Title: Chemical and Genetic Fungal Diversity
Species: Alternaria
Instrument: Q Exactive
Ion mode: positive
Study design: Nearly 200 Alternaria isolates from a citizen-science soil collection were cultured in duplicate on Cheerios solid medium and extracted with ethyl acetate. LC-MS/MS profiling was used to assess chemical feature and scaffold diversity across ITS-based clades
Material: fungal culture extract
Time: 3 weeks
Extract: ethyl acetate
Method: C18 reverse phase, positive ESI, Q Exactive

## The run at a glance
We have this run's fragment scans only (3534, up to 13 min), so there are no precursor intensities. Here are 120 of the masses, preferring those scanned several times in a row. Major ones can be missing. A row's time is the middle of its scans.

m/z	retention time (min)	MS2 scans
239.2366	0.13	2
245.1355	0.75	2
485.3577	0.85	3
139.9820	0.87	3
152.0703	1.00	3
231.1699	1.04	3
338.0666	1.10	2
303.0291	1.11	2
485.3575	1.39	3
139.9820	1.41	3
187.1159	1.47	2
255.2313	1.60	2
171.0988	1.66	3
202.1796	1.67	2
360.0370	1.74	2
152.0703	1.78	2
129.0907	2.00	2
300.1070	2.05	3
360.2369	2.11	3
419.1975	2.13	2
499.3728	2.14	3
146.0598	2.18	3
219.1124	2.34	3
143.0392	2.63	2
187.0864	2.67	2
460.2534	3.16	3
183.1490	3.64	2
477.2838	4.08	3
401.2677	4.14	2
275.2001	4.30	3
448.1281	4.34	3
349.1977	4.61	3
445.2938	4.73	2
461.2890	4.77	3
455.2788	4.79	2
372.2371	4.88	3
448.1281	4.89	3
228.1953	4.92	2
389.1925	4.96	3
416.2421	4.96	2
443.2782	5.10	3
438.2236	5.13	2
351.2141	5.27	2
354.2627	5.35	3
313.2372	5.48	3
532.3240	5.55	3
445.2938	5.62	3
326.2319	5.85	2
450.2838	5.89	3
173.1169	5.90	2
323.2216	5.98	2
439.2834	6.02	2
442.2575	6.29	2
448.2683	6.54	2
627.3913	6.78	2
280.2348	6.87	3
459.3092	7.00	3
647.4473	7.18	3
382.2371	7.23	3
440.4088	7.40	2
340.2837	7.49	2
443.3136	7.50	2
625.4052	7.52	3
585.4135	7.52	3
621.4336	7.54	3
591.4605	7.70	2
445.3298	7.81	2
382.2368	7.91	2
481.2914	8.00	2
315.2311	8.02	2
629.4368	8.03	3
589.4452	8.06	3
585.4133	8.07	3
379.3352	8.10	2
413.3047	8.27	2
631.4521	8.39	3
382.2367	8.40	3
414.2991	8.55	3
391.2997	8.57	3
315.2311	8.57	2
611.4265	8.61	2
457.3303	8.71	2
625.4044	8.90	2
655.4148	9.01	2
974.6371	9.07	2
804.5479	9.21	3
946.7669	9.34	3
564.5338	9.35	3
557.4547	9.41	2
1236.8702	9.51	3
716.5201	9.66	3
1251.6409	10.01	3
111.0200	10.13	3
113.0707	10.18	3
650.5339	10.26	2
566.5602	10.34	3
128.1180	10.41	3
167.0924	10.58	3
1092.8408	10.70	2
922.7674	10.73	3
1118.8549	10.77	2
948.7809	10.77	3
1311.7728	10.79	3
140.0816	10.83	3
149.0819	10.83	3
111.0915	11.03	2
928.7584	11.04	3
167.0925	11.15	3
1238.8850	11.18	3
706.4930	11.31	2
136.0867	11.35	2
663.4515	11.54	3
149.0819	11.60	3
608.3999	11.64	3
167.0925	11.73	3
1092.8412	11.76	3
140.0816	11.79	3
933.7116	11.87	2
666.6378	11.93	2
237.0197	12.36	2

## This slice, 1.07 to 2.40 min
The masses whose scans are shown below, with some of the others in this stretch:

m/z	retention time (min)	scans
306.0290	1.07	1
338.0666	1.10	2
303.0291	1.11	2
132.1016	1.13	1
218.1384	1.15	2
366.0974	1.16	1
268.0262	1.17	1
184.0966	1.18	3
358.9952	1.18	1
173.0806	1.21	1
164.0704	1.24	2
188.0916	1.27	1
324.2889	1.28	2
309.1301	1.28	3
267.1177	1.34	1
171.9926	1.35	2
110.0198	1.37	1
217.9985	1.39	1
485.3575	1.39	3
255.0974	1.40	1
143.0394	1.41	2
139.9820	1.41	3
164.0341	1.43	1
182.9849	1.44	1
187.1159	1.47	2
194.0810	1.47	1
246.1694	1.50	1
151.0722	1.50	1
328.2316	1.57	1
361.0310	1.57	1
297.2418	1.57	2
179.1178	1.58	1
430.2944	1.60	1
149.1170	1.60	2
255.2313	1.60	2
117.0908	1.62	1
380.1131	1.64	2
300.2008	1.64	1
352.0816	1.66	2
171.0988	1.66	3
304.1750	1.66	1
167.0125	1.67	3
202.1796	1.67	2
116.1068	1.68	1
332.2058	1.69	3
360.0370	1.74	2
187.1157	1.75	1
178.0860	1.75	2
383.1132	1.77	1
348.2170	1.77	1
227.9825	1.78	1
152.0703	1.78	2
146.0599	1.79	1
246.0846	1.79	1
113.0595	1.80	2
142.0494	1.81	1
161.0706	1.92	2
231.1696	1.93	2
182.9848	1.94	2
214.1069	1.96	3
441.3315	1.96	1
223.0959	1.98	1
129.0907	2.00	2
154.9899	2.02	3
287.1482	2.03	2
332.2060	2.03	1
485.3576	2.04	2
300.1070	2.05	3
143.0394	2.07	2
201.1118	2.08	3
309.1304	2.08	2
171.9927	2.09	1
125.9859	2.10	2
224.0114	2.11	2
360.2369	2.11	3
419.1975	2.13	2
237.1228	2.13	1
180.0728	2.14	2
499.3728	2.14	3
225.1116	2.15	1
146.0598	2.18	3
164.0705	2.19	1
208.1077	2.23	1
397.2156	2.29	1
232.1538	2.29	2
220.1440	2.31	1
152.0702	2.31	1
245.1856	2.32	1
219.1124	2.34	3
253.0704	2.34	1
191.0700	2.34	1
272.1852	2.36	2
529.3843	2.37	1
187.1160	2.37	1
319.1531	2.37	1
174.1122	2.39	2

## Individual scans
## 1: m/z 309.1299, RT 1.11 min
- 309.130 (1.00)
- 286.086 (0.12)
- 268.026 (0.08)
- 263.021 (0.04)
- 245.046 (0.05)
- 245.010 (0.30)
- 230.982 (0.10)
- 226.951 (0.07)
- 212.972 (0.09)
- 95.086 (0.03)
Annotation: Tentative composition C14H22NaO6+. A better scan would help confirm this.

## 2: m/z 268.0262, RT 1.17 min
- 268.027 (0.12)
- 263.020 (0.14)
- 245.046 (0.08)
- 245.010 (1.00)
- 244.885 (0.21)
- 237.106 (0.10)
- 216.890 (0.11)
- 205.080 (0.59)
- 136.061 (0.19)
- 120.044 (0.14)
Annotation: Reads as iron adduct ion (FeC10H14NO4+). Estimated probability 0.53.

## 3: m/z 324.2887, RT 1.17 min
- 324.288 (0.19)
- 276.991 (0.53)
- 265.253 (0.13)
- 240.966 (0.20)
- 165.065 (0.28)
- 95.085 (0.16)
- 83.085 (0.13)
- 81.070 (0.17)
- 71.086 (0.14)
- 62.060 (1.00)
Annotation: Level 3: NAE 18:2 | C20H37NO2 | [M+H]+.
Peaks:
324.288: C20H38NO2+ (precursor)
265.253: C18H33O+ (loss of C2H5NO)
95.085: C7H11+
83.085: C6H11+
81.070: C6H9+
71.086: C5H11+
62.060: C2H8NO+

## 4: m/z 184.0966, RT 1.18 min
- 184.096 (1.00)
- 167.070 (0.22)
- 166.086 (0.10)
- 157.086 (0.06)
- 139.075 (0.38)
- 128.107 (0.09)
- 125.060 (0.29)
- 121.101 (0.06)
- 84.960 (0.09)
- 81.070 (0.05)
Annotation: Ion C9H14NO3+, likely [M+H]+ of C9H13NO3; structure open. Estimated probability 0.91.
Peaks:
184.096: C9H14NO3+ (precursor)
167.070: C9H11O3+ (loss of NH3)
166.086: C9H12NO2+ (loss of H2O)
157.086: C8H13O3+ (loss of HCN)
139.075: C8H11O2+ (loss of CH3NO)
128.107: C7H14NO+ (loss of C2O2)
125.060: C7H9O2+ (loss of C2H5NO)
81.070: C6H9+
Structure candidates for C9H13NO3 [M+H]+, most likely first:
3-Aipta, CC(=O)C1=C(O)C(C(C)C)NC1=O (0.19)
none of these (0.81)

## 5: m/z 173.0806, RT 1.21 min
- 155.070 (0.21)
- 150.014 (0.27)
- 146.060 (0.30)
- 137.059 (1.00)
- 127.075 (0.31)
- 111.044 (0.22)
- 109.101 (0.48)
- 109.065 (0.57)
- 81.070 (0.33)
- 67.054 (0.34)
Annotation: Ion formula C8H13O4+; adduct and structure open. Estimated probability 1.00.
Peaks:
155.070: C8H11O3+ (loss of H2O)
137.059: C8H9O2+ (loss of 2 H2O)
127.075: C7H11O2+ (loss of CH2O2)
111.044: C6H7O2+ (loss of C2H6O2)
109.065: C7H9O+ (loss of CH2O2 + H2O)
81.070: C6H9+ (loss of C2H4O4)
67.054: C5H7+

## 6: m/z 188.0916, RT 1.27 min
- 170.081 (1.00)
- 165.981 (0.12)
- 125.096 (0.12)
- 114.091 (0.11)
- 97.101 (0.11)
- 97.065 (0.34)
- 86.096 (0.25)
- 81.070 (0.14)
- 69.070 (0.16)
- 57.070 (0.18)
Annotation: Ion formula C8H14NO4+; adduct and structure open. Estimated probability 0.93.
Peaks:
170.081: C8H12NO3+ (loss of H2O)
114.091: C6H12NO+ (loss of C2H2O3)
97.101: C7H13+ (loss of CHNO4)
97.065: C6H9O+ (loss of C2H5NO3)
86.096: C5H12N+
81.070: C6H9+
69.070: C5H9+
57.070: C4H9+

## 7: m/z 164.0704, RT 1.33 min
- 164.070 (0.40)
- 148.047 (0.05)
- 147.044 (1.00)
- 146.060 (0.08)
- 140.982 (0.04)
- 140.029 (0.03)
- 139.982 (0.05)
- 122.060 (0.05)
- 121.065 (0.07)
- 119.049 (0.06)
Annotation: Ion formula C9H10NO2+; adduct and structure open. Estimated probability 0.99.
Peaks:
164.070: C9H10NO2+ (precursor)
147.044: C9H7O2+ (loss of NH3)
146.060: C9H8NO+ (loss of H2O)
122.060: C7H8NO+ (loss of C2H2O)
121.065: C8H9O+ (loss of HNCO)
119.049: C8H7O+ (loss of CH3NO)

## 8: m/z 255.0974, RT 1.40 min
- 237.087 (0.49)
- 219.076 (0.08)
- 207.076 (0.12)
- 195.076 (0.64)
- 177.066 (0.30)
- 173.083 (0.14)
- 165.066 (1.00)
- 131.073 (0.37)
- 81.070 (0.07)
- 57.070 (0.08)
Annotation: Ion formula C11H15N2O5+; adduct and structure open. Estimated probability 1.00.
Peaks:
237.087: C11H13N2O4+ (loss of H2O)
219.076: C11H11N2O3+ (loss of 2 H2O)
207.076: C10H11N2O3+ (loss of CH4O2)
195.076: C9H11N2O3+ (loss of C2H4O2)
177.066: C9H9N2O2+ (loss of C2H6O3)
165.066: C8H9N2O2+ (loss of C3H6O3)
131.073: C9H9N+•
81.070: C6H9+
57.070: C4H9+

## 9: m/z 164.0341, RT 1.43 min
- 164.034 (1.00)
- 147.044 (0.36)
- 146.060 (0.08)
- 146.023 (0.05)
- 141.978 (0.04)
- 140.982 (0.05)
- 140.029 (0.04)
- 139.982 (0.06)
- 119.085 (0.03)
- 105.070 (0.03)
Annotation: Tentative composition C8H6NO3+. May be an in-source fragment.

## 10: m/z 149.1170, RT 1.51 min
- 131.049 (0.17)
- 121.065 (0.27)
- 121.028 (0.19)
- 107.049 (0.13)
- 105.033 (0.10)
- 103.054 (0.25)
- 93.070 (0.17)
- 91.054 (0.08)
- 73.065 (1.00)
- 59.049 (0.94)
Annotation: Ion C7H17O3+, likely [M+H]+ of C7H16O3; structure open. Estimated probability 0.93.
Peaks:
73.065: C4H9O+ (loss of C3H8O2)
59.049: C3H7O+ (loss of C4H10O2)

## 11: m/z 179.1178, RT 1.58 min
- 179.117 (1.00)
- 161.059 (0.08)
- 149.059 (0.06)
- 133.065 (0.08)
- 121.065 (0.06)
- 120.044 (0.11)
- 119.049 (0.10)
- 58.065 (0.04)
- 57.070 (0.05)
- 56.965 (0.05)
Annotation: Tentative composition C10H15N2O+. This spectrum alone may not be enough to confirm it. Estimated probability 0.51.
Peaks:
179.117: C10H15N2O+ (precursor)
133.065: C9H9O+ (loss of CH6N2)
121.065: C8H9O+ (loss of C2H6N2)
120.044: C7H6NO+ (loss of C3H9N)
119.049: C8H7O+ (loss of C2H8N2)
58.065: C3H8N+
57.070: C4H9+

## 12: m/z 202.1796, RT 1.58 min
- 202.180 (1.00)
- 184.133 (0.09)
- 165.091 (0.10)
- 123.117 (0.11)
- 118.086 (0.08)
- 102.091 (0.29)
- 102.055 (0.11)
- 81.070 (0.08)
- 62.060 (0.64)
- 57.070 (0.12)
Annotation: Ion formula C11H24NO2+; adduct and structure open. Estimated probability 0.99.
Peaks:
202.180: C11H24NO2+ (precursor)
123.117: C9H15+
118.086: C5H12NO2+ (loss of C6H12)
102.091: C5H12NO+
102.055: C4H8NO2+
81.070: C6H9+
62.060: C2H8NO+
57.070: C4H9+
Structure candidates for C11H23NO2 [M+H]+, most likely first:
N-(2-hydroxyethyl)nonanamide, CCCCCCCCC(=O)NCCO (0.16)
4-Hydroxy-1-(2-hydroxyethyl)-2,2,6,6-tetramethylpiperidine, CC1(C)CC(O)CC(C)(C)N1CCO (0.04)
none of these (0.80)

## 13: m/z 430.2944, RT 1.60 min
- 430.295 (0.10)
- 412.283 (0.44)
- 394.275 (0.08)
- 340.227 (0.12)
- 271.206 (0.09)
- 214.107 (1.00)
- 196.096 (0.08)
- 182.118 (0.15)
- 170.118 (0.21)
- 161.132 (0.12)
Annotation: C26H39NO4, [M+H]+: Cn1c(O)c(C(=O)C2C3C(C)CC(C)CC3C=CC2C2(C)OC2C)c(O)c1C(C)CC or an isomer (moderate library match).
Peaks:
430.295: C26H40NO4+ (precursor)
412.283: C26H38NO3+ (loss of H2O)
340.227: C22H30NO2+ (loss of C4H10O2)
214.107: C10H16NO4+
196.096: C10H14NO3+
182.118: C10H16NO2+
170.118: C9H16NO2+
161.132: C12H17+

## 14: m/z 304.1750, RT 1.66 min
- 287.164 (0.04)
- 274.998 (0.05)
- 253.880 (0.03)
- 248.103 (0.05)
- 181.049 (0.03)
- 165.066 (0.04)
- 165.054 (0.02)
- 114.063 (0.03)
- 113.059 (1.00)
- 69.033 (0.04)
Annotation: Ion C14H26NO6+, likely [M+NH4]+ of C14H22O6; structure open. Estimated probability 0.90. Likely class: Carboxylic acids and derivatives.
Peaks:
113.059: C6H9O2+
69.033: C4H5O+
Structure candidates for C14H22O6 [M+NH4]+, most likely first:
C=C(C)C(=O)OCCOCCOCCOC(=O)C(=C)C (0.61)
none of these (0.39)

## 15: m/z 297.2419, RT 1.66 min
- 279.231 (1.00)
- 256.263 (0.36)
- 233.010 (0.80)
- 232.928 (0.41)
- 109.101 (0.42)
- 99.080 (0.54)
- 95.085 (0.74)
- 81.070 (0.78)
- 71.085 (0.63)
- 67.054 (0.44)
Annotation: Ion formula C18H33O3+; adduct and structure open. Estimated probability 0.99.
Peaks:
279.231: C18H31O2+ (loss of H2O)
109.101: C8H13+
99.080: C6H11O+
95.085: C7H11+
81.070: C6H9+
71.085: C5H11+
67.054: C5H7+

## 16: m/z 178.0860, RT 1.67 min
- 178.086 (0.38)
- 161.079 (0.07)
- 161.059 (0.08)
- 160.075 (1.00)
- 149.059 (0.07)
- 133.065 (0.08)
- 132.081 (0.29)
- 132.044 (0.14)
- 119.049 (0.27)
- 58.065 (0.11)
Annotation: Ion formula C10H12NO2+; adduct and structure open. Estimated probability 1.00.
Peaks:
178.086: C10H12NO2+ (precursor)
161.059: C10H9O2+ (loss of NH3)
160.075: C10H10NO+ (loss of H2O)
149.059: C9H9O2+ (loss of CH3N)
133.065: C9H9O+ (loss of CH3NO)
132.081: C9H10N+ (loss of CH2O2)
132.044: C8H6NO+ (loss of C2H6O)
119.049: C8H7O+ (loss of C2H5NO)
58.065: C3H8N+
Structure candidates for C10H11NO2 [M+H]+, most likely first:
5-Hydroxytryptophol, OCCc1c[nH]c2ccc(O)cc12 (0.11)
2-(1H-indol-3-yl)ethane-1,1-diol, OC(O)Cc1c[nH]c2ccccc12 (0.04)
none of these (0.85)

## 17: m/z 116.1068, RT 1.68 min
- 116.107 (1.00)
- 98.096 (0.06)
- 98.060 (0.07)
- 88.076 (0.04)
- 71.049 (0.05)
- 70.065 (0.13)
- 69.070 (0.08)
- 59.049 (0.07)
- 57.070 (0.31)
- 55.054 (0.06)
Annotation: Ion formula C6H14NO+; adduct and structure open. Estimated probability 1.00.
Peaks:
116.107: C6H14NO+ (precursor)
98.096: C6H12N+ (loss of H2O)
88.076: C4H10NO+ (loss of C2H4)
71.049: C4H7O+ (loss of C2H7N)
70.065: C4H8N+ (loss of C2H6O)
69.070: C5H9+ (loss of CH5NO)
59.049: C3H7O+ (loss of C3H7N)
57.070: C4H9+ (loss of C2H5NO)
55.054: C4H7+ (loss of C2H7NO)

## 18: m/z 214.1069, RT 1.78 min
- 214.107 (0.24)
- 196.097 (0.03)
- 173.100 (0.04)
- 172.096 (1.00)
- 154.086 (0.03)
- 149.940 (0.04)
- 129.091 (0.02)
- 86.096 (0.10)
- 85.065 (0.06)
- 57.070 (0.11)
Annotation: Ion C10H16NO4+, likely [M+H]+ of C10H15NO4; structure open. Estimated probability 0.71.
Peaks:
214.107: C10H16NO4+ (precursor)
172.096: C8H14NO3+ (loss of C2H2O)
86.096: C5H12N+
85.065: C5H9O+
57.070: C4H9+

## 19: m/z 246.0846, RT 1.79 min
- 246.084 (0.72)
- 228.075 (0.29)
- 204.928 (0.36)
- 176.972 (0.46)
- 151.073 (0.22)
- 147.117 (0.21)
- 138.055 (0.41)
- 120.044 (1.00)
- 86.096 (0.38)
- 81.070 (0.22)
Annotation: Losses from the precursor: H2O to 228.075. Low-mass fragments fit 138.055 C7H8NO2+, 81.070 C6H9+. No confident formula. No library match.

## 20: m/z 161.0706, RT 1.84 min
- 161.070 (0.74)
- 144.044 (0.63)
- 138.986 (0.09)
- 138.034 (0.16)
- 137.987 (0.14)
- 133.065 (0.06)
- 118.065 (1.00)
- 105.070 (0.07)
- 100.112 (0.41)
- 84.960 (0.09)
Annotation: Ion C9H9N2O+, likely [M+H]+ of C9H8N2O; structure open. Estimated probability 0.98.
Peaks:
161.070: C9H9N2O+ (precursor)
144.044: C9H6NO+ (loss of NH3)
118.065: C8H8N+ (loss of HNCO)
105.070: C8H9+ (loss of CN2O)

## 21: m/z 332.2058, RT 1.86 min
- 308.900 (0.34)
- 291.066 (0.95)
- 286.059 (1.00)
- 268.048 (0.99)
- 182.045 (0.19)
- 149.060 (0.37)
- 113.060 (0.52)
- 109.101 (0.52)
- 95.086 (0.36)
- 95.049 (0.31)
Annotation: Ion C16H30NO6+, likely [M+NH4]+ of C16H26O6; structure open. A better scan would help confirm this. Estimated probability 0.72.
Peaks:
182.045: C8H8NO4+
149.060: C9H9O2+
113.060: C6H9O2+
109.101: C8H13+
95.086: C7H11+
95.049: C6H7O+

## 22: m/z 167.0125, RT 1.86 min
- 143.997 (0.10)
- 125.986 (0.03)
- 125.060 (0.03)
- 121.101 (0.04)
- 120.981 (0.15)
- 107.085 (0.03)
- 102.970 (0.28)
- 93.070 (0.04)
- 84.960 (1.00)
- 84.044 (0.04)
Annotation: Reads as inorganic or metal-containing ion. Estimated probability 0.80.

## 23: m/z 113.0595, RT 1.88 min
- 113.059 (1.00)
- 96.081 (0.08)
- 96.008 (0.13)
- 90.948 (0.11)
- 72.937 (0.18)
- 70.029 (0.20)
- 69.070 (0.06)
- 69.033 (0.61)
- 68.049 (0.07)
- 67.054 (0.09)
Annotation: Ion formula C6H9O2+; adduct and structure open. May be an in-source fragment.

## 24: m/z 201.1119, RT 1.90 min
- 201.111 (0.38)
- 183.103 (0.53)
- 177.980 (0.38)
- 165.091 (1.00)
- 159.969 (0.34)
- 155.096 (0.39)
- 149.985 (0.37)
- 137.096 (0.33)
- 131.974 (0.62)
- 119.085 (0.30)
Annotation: Tentative composition C10H17O4+.

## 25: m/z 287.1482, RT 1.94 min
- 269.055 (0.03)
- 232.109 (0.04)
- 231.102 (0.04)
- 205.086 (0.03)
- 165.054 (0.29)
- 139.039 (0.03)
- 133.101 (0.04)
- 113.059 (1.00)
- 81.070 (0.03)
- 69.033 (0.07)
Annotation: Tentatively C=C(C)C(=O)OCCOCCOCCOC(=O)C(=C)C (C14H22O6, [M+H]+). Estimated probability 0.68.
Peaks:
113.059: C6H9O2+
69.033: C4H5O+
Structure candidates for C14H22O6 [M+H]+, most likely first:
C=C(C)C(=O)OCCOCCOCCOC(=O)C(=C)C (0.68)
none of these (0.32)

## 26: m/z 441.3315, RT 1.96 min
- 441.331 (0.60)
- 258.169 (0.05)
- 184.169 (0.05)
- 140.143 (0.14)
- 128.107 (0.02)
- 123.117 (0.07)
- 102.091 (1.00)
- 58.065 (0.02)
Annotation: Ion C24H45N2O5+, likely [M+H]+ of C24H44N2O5; structure open. Estimated probability 0.89.
Peaks:
441.331: C24H45N2O5+ (precursor)
258.169: C13H24NO4+
184.169: C11H22NO+
140.143: C9H18N+
123.117: C9H15+
102.091: C5H12NO+
Structure candidates for C24H44N2O5 [M+H]+, most likely first:
CC1(C)CC(OC(=O)CCC(=O)OC2CC(C)(C)N(CCO)C(C)(C)C2)CC(C)(C)N1 (in silico) (0.16)
none of these (0.84)

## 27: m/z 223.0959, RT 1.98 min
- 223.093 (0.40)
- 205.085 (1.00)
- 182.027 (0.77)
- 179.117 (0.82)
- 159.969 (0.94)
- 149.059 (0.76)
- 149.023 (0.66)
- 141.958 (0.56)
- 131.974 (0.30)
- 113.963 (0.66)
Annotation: Ion C12H15O4+, likely [M+H]+ of C12H14O4; structure open. Some main peaks are unassigned, so the spectrum may be mixed.

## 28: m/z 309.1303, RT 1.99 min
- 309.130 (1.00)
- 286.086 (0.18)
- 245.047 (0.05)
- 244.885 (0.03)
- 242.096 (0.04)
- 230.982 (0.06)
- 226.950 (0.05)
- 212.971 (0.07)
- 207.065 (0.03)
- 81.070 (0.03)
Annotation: Ion formula C14H22NaO6+; adduct and structure open. A better scan would help confirm this.

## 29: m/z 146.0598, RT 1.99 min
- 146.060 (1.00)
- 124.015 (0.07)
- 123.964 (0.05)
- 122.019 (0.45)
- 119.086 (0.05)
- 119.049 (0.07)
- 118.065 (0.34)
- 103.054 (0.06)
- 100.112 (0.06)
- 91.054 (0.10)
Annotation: Tentative composition C9H8NO+.

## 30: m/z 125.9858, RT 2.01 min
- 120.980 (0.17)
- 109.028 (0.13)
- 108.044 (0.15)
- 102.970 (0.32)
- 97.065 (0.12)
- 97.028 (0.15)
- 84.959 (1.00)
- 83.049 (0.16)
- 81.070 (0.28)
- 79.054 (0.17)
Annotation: Reads as calcium adduct ion (CaC3H4NO2+). Estimated probability 0.65.

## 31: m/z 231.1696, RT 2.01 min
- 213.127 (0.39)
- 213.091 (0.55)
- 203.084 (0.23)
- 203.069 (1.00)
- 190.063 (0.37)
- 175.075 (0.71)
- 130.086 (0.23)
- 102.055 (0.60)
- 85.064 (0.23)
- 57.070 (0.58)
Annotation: Tentative composition C11H23N2O3+. A better scan would help confirm this.

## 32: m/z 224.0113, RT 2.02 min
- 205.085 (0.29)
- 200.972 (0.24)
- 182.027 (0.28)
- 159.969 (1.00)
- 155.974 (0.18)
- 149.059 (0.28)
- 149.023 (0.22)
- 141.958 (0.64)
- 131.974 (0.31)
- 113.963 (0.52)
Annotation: Reads as iron adduct ion (FeC7H10N3O2+). Estimated probability 0.88.

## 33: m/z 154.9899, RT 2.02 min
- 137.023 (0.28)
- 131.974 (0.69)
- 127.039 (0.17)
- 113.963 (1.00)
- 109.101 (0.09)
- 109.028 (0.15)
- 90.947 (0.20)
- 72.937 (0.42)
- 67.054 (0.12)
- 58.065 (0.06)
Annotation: Reads as iron adduct ion (FeC4H7N2O+). Estimated probability 0.93.

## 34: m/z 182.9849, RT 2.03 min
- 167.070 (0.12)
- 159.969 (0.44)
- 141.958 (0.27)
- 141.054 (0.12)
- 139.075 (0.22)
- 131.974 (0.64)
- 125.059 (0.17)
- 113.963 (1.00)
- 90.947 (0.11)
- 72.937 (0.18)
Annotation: Reads as iron adduct ion (FeC5H7N2O2+). A better scan would help confirm this. Estimated probability 0.92.

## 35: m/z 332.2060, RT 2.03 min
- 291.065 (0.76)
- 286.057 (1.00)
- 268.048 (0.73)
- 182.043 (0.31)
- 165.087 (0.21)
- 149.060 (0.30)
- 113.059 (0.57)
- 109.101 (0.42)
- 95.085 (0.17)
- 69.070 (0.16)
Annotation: Tentative composition C16H30NO6+. A better scan would help confirm this.

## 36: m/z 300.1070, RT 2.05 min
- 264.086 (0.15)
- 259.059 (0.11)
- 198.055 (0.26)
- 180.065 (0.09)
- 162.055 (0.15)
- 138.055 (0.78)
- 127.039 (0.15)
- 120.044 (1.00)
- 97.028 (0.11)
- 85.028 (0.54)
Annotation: Tentatively O=C(O)c1ccccc1NC1OC(CO)C(O)C(O)C1O or a related isomer (C13H17NO7, [M+H]+). Estimated probability 0.52.
Peaks:
264.086: C13H14NO5+ (loss of 2 H2O)
198.055: C12H8NO2+
180.065: C9H10NO3+
162.055: C9H8NO2+
138.055: C7H8NO2+
127.039: C6H7O3+
120.044: C7H6NO+
97.028: C5H5O2+
85.028: C4H5O2+
Structure candidates for C13H17NO7 [M+H]+, most likely first:
O=C(O)c1ccccc1NC1OC(CO)C(O)C(O)C1O (0.35)
anthraniloyl-O-glucose, Nc1ccccc1C(=O)OC1OC(CO)C(O)C(O)C1O (0.06)
2-[(3,4,5,6-tetrahydroxy-2-oxohexyl)amino]benzoic acid, O=C(O)c1ccccc1NCC(=O)C(O)C(O)C(O)CO (0.04)
none of these (0.55)

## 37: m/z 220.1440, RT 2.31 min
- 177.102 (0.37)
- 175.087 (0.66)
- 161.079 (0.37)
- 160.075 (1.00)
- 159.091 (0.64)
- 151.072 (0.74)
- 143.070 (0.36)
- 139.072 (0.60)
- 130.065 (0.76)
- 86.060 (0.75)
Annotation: Ion C12H18N3O+, likely [M+H]+ of C12H17N3O; structure open. Estimated probability 0.78.
Peaks:
177.102: C10H13N2O+ (loss of C2H5N)
175.087: C10H11N2O+ (loss of C2H7N)
160.075: C10H10NO+ (loss of C2H8N2)
159.091: C10H11N2+ (loss of C2H7NO)
130.065: C9H8N+ (loss of C3H10N2O)
86.060: C4H8NO+

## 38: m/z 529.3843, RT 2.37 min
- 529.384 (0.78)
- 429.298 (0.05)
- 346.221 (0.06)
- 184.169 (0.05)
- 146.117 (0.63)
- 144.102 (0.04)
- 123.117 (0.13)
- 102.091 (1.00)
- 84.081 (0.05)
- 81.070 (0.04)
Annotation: Ion C28H53N2O7+, likely [M+H]+ of C28H52N2O7; structure open. Estimated probability 0.93.
Peaks:
529.384: C28H53N2O7+ (precursor)
346.221: C17H32NO6+
184.169: C11H22NO+
146.117: C7H16NO2+
144.102: C7H14NO2+
123.117: C9H15+
102.091: C5H12NO+
84.081: C5H10N+
81.070: C6H9+

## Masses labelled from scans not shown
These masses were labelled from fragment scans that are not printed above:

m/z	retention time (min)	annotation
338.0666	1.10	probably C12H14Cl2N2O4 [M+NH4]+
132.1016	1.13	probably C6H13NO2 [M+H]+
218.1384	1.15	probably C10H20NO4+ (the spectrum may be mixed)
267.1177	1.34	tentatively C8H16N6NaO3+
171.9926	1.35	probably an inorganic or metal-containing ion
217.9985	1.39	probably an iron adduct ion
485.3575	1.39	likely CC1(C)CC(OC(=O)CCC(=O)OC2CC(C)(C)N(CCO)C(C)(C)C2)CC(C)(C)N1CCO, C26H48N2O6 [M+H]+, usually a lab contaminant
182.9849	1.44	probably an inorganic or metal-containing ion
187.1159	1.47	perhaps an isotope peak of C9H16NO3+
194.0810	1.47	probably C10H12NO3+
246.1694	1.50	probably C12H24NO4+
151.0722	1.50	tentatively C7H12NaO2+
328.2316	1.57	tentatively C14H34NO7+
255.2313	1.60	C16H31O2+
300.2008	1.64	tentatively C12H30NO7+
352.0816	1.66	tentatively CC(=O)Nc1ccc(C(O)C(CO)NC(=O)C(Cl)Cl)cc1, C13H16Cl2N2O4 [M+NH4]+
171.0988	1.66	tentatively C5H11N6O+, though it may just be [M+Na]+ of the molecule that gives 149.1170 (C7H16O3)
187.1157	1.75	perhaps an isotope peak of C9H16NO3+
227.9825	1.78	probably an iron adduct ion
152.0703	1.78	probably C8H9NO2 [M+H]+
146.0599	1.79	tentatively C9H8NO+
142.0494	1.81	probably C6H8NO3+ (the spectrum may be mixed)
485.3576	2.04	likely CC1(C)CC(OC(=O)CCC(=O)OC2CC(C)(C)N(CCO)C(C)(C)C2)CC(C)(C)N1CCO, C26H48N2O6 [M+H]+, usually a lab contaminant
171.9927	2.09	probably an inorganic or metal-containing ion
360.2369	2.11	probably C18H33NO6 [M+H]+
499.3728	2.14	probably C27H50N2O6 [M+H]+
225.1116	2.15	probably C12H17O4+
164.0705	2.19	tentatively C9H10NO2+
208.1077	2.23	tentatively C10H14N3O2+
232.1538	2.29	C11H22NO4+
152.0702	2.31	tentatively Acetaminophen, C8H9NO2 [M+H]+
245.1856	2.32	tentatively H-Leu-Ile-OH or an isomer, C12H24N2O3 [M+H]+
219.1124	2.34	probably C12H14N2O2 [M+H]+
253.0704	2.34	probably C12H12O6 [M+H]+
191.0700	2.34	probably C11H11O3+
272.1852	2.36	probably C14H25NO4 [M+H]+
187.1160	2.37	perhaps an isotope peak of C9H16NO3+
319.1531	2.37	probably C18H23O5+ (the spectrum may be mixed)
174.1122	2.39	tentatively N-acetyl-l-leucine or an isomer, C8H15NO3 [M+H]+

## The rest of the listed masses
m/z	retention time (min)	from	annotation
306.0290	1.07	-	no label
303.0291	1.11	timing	probably [M+H-H2O]+ of the molecule that gives 338.0666 (C12H14Cl2N2O4)
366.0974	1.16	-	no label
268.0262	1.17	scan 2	probably an iron adduct ion
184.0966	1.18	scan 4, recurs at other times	probably C9H13NO3 [M+H]+ (perhaps background, or a peak's tail)
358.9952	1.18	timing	probably [M+K]+ of the molecule that gives 338.0666 (C12H14Cl2N2O4)
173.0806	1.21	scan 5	C8H13O4+
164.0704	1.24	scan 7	C9H10NO2+
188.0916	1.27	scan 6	C8H14NO4+
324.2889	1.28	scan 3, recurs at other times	NAE 18:2, C20H37NO2 [M+H]+ (perhaps background, or a peak's tail)
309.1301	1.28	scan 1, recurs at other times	tentatively C14H22NaO6+ (perhaps background, or a peak's tail)
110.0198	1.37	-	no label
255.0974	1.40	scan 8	C11H15N2O5+
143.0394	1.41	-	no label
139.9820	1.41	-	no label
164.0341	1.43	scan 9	tentatively C8H6NO3+
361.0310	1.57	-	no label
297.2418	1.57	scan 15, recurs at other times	C18H33O3+ (perhaps background, or a peak's tail)
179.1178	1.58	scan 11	tentatively C10H15N2O+
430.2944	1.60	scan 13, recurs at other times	tentatively CCC(C)c1c(O)c(C(=O)C2C3C(C)CC(C)CC3C=CC2C2(C)OC2C)c(O)n1C or an isomer, C26H39NO4 [M+H]+ (perhaps background, or a peak's tail)
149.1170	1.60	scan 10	probably C7H16O3 [M+H]+
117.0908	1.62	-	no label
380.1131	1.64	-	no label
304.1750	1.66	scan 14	probably C14H22O6 [M+NH4]+
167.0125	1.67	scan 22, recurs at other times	probably an inorganic or metal-containing ion (perhaps background, or a peak's tail)
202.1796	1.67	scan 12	C11H24NO2+
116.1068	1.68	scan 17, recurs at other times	C6H14NO+ (perhaps background, or a peak's tail)
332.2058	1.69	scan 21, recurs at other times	probably C16H26O6 [M+NH4]+ (perhaps background, or a peak's tail)
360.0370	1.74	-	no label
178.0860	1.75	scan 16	C10H12NO2+
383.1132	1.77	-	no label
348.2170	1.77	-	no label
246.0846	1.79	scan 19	no label
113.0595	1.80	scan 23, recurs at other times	probably C6H9O2+ (perhaps background, or a peak's tail)
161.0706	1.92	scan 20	probably C9H8N2O [M+H]+
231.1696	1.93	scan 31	tentatively C11H23N2O3+
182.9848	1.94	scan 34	probably an iron adduct ion
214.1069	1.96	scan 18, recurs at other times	probably C10H15NO4 [M+H]+ (perhaps background, or a peak's tail)
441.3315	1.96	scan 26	probably C24H44N2O5 [M+H]+
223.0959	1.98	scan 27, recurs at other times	probably C12H14O4 [M+H]+ (the spectrum may be mixed) (perhaps background, or a peak's tail)
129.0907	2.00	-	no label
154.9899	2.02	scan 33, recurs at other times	probably an iron adduct ion (perhaps background, or a peak's tail)
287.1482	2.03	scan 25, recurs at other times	tentatively C=C(C)C(=O)OCCOCCOCCOC(=O)C(=C)C, C14H22O6 [M+H]+, usually a lab contaminant (perhaps background, or a peak's tail)
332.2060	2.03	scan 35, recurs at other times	tentatively C16H30NO6+ (perhaps background, or a peak's tail)
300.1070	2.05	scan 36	tentatively O=C(O)c1ccccc1NC1OC(CO)C(O)C(O)C1O or an isomer, C13H17NO7 [M+H]+
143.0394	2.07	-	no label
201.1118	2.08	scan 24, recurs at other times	tentatively C10H17O4+ (perhaps background, or a peak's tail)
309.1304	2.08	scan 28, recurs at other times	probably C14H22NaO6+ (perhaps background, or a peak's tail)
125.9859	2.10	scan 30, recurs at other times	probably a calcium adduct ion (perhaps background, or a peak's tail)
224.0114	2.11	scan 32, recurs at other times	probably an iron adduct ion (perhaps background, or a peak's tail)
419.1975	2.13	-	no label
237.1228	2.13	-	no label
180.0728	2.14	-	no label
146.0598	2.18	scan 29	tentatively C9H8NO+
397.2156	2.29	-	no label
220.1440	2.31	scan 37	probably C12H17N3O [M+H]+
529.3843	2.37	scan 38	probably C28H52N2O7 [M+H]+

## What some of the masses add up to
- At 1.10 min, 3 masses probably come from one molecule, C12H14Cl2N2O4: 338.0666 [M+NH4]+, 358.9952 [M+K]+ and 303.0291 [M+H-H2O]+.